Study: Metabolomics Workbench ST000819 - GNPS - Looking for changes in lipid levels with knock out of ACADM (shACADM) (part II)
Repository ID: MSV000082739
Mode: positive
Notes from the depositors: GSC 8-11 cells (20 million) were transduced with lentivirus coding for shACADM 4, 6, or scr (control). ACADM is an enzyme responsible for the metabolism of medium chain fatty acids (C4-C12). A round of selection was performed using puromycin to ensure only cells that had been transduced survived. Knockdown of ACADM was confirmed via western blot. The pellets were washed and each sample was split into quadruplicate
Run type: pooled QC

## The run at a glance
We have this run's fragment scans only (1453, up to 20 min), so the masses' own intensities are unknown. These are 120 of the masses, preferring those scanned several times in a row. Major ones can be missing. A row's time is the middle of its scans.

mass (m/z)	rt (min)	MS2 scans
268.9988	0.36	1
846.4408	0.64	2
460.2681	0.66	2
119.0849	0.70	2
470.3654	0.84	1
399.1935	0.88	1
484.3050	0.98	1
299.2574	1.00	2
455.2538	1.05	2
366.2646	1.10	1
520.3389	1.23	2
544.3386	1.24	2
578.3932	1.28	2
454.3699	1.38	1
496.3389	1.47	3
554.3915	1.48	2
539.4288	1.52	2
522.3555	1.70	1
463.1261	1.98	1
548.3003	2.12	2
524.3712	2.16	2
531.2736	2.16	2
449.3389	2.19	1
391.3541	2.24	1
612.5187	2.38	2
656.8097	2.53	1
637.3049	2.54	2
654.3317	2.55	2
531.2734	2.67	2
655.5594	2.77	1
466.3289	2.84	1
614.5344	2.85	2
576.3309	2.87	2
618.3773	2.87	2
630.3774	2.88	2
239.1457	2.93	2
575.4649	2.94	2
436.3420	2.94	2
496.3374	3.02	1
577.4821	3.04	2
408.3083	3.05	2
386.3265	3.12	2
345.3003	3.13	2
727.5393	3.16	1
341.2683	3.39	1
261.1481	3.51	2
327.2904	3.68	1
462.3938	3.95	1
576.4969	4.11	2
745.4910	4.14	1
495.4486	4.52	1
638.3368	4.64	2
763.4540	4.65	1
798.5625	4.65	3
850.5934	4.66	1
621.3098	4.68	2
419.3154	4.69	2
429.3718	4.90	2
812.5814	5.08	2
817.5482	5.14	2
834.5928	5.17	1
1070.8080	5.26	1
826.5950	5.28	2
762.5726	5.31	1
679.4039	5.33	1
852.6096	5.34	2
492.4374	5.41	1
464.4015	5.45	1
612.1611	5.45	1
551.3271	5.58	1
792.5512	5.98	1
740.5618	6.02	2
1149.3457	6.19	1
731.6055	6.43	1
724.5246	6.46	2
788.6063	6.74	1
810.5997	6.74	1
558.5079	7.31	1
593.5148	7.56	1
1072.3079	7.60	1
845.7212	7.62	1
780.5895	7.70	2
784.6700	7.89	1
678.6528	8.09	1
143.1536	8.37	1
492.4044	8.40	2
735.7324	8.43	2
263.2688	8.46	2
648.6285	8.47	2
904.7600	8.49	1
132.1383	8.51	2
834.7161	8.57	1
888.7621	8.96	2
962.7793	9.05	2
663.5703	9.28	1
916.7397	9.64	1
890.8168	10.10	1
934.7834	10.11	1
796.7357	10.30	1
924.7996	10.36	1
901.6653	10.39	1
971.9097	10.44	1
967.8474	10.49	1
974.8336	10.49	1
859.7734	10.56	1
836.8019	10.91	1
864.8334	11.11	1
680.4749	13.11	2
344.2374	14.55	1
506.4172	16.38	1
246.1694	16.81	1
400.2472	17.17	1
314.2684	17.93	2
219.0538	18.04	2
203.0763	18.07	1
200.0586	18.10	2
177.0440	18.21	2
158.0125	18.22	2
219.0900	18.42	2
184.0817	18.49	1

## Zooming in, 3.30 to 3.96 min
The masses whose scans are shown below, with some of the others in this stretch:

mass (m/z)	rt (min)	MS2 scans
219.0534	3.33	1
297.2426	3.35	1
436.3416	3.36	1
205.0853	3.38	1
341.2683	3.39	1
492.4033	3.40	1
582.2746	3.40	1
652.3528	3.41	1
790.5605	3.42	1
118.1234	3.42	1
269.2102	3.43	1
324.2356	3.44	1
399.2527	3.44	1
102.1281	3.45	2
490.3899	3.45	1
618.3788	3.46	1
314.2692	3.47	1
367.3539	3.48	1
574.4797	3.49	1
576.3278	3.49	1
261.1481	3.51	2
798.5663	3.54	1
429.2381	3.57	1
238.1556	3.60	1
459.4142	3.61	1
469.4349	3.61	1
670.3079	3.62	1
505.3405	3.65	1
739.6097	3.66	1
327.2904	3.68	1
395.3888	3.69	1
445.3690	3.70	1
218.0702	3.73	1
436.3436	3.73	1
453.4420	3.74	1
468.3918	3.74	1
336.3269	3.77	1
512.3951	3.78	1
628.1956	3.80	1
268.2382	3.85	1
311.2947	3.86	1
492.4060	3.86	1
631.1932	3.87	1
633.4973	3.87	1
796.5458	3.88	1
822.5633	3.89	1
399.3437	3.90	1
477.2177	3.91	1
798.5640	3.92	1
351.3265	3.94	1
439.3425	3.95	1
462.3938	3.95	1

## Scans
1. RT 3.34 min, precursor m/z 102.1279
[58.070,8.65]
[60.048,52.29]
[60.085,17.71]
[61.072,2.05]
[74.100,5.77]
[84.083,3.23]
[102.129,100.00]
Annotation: Best ion formula, uncertain: C6H16N+.

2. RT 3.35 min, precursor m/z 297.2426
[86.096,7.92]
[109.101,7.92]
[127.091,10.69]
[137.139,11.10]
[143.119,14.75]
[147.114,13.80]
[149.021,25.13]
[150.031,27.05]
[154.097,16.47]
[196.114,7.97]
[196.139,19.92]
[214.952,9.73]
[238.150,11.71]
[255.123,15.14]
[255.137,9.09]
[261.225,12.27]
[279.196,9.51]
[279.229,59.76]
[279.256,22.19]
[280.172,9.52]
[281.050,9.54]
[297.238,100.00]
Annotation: Fragments with one fitting formula: 109.101 C8H13+, 86.096 C5H12N+. No formula scored well. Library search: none.

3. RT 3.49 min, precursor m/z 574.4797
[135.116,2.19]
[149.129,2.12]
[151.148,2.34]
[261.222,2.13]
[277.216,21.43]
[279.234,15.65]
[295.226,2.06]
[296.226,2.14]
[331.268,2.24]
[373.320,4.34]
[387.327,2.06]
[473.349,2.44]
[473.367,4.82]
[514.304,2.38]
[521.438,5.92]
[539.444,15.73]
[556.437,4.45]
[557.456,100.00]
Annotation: Neutral losses: H2O + NH3 to 539.444. Formula candidates: C36H64NO4+, score 0.47. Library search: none.

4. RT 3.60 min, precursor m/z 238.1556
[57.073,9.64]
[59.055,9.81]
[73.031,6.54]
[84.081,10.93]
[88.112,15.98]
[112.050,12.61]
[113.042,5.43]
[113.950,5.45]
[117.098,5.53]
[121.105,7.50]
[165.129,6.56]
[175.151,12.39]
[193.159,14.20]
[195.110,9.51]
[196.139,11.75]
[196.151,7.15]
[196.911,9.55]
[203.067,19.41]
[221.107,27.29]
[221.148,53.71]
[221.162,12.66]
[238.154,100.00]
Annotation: Fragments with one fitting formula: 112.050 C4H6N3O+, 88.112 C5H14N+, 84.081 C5H10N+. Commonly read as 84.081 (lysine or pipecolate immonium), though other structures fit. No formula scored well. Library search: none.

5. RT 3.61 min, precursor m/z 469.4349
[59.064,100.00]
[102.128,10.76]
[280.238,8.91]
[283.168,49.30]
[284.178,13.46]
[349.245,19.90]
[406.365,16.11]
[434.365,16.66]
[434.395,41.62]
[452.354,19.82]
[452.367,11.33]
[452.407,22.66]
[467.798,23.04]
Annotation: Neutral losses: NH3 to 452.407. Fragments with one fitting formula: 102.128 C6H16N+. No formula scored well. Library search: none.

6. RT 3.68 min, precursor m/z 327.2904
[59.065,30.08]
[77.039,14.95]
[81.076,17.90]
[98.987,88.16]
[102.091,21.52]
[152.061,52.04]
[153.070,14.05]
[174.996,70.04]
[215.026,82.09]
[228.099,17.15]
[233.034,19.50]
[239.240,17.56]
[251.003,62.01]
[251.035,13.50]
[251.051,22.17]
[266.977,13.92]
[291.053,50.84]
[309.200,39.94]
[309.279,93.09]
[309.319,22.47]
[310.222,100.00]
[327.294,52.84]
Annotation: Neutral losses: H2O to 309.279. Fragments with one fitting formula: 102.091 C5H12NO+, 77.039 C6H5+. No formula scored well. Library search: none.

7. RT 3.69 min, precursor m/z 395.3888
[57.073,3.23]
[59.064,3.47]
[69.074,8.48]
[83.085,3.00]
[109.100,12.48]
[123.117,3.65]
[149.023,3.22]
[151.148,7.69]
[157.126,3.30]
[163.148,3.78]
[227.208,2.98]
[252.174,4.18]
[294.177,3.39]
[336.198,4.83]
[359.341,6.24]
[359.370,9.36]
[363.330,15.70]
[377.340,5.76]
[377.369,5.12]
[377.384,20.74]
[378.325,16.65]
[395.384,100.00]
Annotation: Fragments with one fitting formula: 163.148 C12H19+, 151.148 C11H19+, 123.117 C9H15+, 83.085 C6H11+. No formula scored well. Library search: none.

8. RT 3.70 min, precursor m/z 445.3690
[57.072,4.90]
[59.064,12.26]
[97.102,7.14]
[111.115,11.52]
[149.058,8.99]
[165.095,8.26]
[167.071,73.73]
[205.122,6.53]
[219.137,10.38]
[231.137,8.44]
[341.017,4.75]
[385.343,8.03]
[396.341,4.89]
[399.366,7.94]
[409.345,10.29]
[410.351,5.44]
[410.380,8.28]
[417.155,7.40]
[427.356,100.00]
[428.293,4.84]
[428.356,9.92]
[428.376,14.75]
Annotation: Best ion formula, uncertain: C29H49O3+.
Peaks:
427.356: C29H47O2+ (loss of H2O)
409.345: C29H45O+ (loss of 2 H2O)
231.137: C15H19O2+
219.137: C14H19O2+
205.122: C13H17O2+
97.102: C7H13+

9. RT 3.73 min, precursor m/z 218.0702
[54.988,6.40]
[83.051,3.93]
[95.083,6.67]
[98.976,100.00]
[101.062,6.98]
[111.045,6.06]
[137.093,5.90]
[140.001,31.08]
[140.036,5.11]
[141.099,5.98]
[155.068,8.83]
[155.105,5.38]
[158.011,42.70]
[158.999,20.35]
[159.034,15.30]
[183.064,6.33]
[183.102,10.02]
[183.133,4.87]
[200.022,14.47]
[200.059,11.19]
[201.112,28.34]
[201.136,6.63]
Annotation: Likely calcium adduct ion: CaC7H16NO4+.

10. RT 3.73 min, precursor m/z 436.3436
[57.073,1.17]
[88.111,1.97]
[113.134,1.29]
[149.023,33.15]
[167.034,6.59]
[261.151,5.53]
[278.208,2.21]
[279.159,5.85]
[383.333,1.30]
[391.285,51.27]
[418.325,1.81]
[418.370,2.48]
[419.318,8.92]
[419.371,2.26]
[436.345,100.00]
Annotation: Neutral losses: NH3 to 419.318, C2H7N to 391.285. No formula scored well. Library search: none.

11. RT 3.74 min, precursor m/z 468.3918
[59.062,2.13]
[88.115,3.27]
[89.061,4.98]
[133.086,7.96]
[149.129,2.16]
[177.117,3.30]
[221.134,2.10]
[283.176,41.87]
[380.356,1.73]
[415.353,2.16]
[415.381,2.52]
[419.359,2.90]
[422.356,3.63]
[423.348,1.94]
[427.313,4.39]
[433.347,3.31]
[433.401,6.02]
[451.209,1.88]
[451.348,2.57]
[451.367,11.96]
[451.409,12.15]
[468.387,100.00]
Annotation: Best ion formula, uncertain: C24H54NO7+. This spectrum alone may not be enough to confirm it.
Peaks:
468.387: C24H54NO7+ (precursor)
283.176: C12H27O7+ (loss of C12H27N)

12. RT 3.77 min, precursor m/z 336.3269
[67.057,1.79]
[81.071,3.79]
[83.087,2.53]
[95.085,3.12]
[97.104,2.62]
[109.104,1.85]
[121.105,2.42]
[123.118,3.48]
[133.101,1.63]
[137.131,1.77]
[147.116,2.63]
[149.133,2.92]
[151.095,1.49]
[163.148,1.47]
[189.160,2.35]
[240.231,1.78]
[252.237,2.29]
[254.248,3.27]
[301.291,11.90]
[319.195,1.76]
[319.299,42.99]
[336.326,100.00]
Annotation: Best ion formula, uncertain: C22H42NO+. A better scan would help confirm this.
Peaks:
336.326: C22H42NO+ (precursor)
319.299: C22H39O+ (loss of NH3)
254.248: C16H32NO+ (loss of C6H10)
240.231: C15H30NO+ (loss of C7H12)
149.133: C11H17+ (loss of C11H25NO)
147.116: C11H15+
95.085: C7H11+
81.071: C6H9+

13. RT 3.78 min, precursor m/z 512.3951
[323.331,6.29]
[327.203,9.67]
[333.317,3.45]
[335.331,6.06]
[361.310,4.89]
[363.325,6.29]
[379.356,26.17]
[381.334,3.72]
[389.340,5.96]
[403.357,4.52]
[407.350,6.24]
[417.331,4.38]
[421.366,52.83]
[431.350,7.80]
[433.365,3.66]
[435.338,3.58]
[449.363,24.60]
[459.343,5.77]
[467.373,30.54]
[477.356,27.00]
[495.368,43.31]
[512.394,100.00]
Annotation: C29H54NO6+; most likely C29H50O6 as [M+NH4]+. No structure assigned.
Peaks:
512.394: C29H54NO6+ (precursor)
495.368: C29H51O6+ (loss of NH3)
477.356: C29H49O5+ (loss of H2O + NH3)
467.373: C28H51O5+ (loss of CH3NO)
449.363: C28H49O4+ (loss of CH5NO2)
431.350: C28H47O3+
421.366: C27H49O3+ (loss of C2H5NO3)
403.357: C27H47O2+ (loss of C2H7NO4)
389.340: C26H45O2+ (loss of C3H9NO4)
381.334: C24H45O3+ (loss of C5H9NO3)
379.356: C25H47O2+ (loss of C4H7NO4)
363.325: C24H43O2+ (loss of C5H11NO4)
361.310: C24H41O2+ (loss of C5H13NO4)
335.331: C23H43O+ (loss of C6H11NO5)
327.203: C17H29NO5+•
323.331: C22H43O+ (loss of C7H11NO5)

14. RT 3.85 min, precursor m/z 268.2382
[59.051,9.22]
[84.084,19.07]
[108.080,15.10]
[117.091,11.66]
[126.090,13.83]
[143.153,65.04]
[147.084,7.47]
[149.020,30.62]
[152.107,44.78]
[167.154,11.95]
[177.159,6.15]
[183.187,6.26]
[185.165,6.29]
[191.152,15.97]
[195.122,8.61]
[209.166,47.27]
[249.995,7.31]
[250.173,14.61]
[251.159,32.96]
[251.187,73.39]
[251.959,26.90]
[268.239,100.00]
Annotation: Neutral losses: C3H9N to 209.166. Fragments with one fitting formula: 167.154 C10H19N2+, 152.107 C9H14NO+, 108.080 C7H10N+. No formula scored well. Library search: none.

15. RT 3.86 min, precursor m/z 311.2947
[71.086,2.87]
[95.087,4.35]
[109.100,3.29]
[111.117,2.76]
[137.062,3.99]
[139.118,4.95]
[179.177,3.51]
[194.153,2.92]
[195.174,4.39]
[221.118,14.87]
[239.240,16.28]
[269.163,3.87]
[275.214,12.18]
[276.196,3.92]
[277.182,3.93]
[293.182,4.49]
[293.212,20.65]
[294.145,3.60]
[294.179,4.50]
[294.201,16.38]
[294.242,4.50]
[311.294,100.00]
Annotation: Best ion formula, uncertain: C20H39O2+.

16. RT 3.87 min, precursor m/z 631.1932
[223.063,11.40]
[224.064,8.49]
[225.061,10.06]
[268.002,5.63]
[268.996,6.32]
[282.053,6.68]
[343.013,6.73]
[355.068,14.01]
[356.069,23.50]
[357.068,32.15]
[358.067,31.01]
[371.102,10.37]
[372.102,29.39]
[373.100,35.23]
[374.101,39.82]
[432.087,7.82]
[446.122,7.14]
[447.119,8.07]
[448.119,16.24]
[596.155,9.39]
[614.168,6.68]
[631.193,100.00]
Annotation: Neutral losses: NH3 to 614.168, H2O + NH3 to 596.155. No formula scored well. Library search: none.

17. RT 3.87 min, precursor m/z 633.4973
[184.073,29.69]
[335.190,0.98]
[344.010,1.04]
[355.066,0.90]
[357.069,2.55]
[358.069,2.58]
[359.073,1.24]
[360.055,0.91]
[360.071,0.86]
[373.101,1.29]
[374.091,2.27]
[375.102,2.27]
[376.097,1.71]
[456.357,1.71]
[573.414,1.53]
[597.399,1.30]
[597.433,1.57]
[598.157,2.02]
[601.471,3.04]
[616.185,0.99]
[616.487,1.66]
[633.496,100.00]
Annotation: Level 3: SM 29:1;O2 | C34H69N2O6P | [M+H]+.
Peaks:
633.496: C34H70N2O6P+ (precursor)
601.471: C33H66N2O5P+ (loss of CH4O)
184.073: C5H15NO4P+

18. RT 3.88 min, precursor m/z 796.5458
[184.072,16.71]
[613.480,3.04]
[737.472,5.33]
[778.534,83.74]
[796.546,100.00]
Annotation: Best ion formula, uncertain: C44H79NO9P+.
Peaks:
796.546: C44H79NO9P+ (precursor)
778.534: C44H77NO8P+ (loss of H2O)
737.472: C41H70O9P+ (loss of C3H9N)

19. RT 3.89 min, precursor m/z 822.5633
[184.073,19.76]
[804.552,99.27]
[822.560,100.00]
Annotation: Likely the lipid PC 38:6;O (C46H80NO9P, [M+H]+).
Peaks:
822.560: C46H81NO9P+ (precursor)
804.552: C46H79NO8P+ (loss of H2O)
184.073: C5H15NO4P+

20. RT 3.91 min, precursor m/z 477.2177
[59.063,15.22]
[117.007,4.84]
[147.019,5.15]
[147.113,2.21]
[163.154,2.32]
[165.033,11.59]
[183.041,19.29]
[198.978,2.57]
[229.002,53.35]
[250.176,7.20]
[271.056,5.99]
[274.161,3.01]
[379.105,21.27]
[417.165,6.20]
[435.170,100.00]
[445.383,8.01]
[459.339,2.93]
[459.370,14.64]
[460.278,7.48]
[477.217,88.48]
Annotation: Best ion formula, uncertain: C22H39O7P2+.
Peaks:
477.217: C22H39O7P2+ (precursor)
435.170: C19H33O7P2+ (loss of C3H6)
379.105: C15H25O7P2+ (loss of C7H14)
229.002: C5H11O6P2+

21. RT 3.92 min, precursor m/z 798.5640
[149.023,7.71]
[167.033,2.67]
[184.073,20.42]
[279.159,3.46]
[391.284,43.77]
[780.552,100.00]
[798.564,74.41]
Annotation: C44H81NO9P+; most likely C44H80NO9P as [M+H]+. No structure assigned.
Peaks:
798.564: C44H81NO9P+ (precursor)
780.552: C44H79NO8P+ (loss of H2O)
391.284: C24H39O4+
184.073: C5H15NO4P+
149.023: C8H5O3+

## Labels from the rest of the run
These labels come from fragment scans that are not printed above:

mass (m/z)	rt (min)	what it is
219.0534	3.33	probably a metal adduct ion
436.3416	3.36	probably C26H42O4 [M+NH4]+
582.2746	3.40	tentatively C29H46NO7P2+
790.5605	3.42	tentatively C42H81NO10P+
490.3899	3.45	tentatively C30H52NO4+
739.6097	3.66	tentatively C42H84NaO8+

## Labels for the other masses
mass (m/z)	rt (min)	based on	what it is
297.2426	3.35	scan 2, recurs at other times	unassigned (perhaps background, or a peak's tail)
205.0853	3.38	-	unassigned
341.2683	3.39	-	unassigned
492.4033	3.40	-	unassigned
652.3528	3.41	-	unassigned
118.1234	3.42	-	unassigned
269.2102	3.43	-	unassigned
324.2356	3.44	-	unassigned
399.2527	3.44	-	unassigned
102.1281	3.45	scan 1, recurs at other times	tentatively C6H16N+ (perhaps background, or a peak's tail)
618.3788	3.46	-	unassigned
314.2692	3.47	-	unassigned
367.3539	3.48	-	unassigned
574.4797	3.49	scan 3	unassigned
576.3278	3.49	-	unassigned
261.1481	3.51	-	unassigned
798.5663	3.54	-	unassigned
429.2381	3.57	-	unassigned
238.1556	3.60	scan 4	unassigned
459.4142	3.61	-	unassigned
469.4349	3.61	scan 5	unassigned
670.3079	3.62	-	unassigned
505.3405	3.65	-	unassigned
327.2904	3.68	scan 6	unassigned
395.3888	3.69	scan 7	unassigned
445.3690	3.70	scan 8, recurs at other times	tentatively C29H49O3+ (perhaps background, or a peak's tail)
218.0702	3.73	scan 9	probably a calcium adduct ion
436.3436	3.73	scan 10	unassigned
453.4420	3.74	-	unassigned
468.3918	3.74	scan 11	tentatively C24H54NO7+
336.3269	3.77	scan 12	tentatively C22H42NO+
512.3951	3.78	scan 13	probably C29H50O6 [M+NH4]+
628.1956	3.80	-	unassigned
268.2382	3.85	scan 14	unassigned
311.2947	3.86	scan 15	tentatively C20H39O2+
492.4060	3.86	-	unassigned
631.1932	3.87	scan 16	unassigned
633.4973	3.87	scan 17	SM 29:1;O2, C34H69N2O6P [M+H]+
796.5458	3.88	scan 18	tentatively C44H79NO9P+
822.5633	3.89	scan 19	likely PC 38:6;O, C46H80NO9P [M+H]+
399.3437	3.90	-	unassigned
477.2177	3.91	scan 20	tentatively C22H39O7P2+
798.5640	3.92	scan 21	probably C44H80NO9P [M+H]+
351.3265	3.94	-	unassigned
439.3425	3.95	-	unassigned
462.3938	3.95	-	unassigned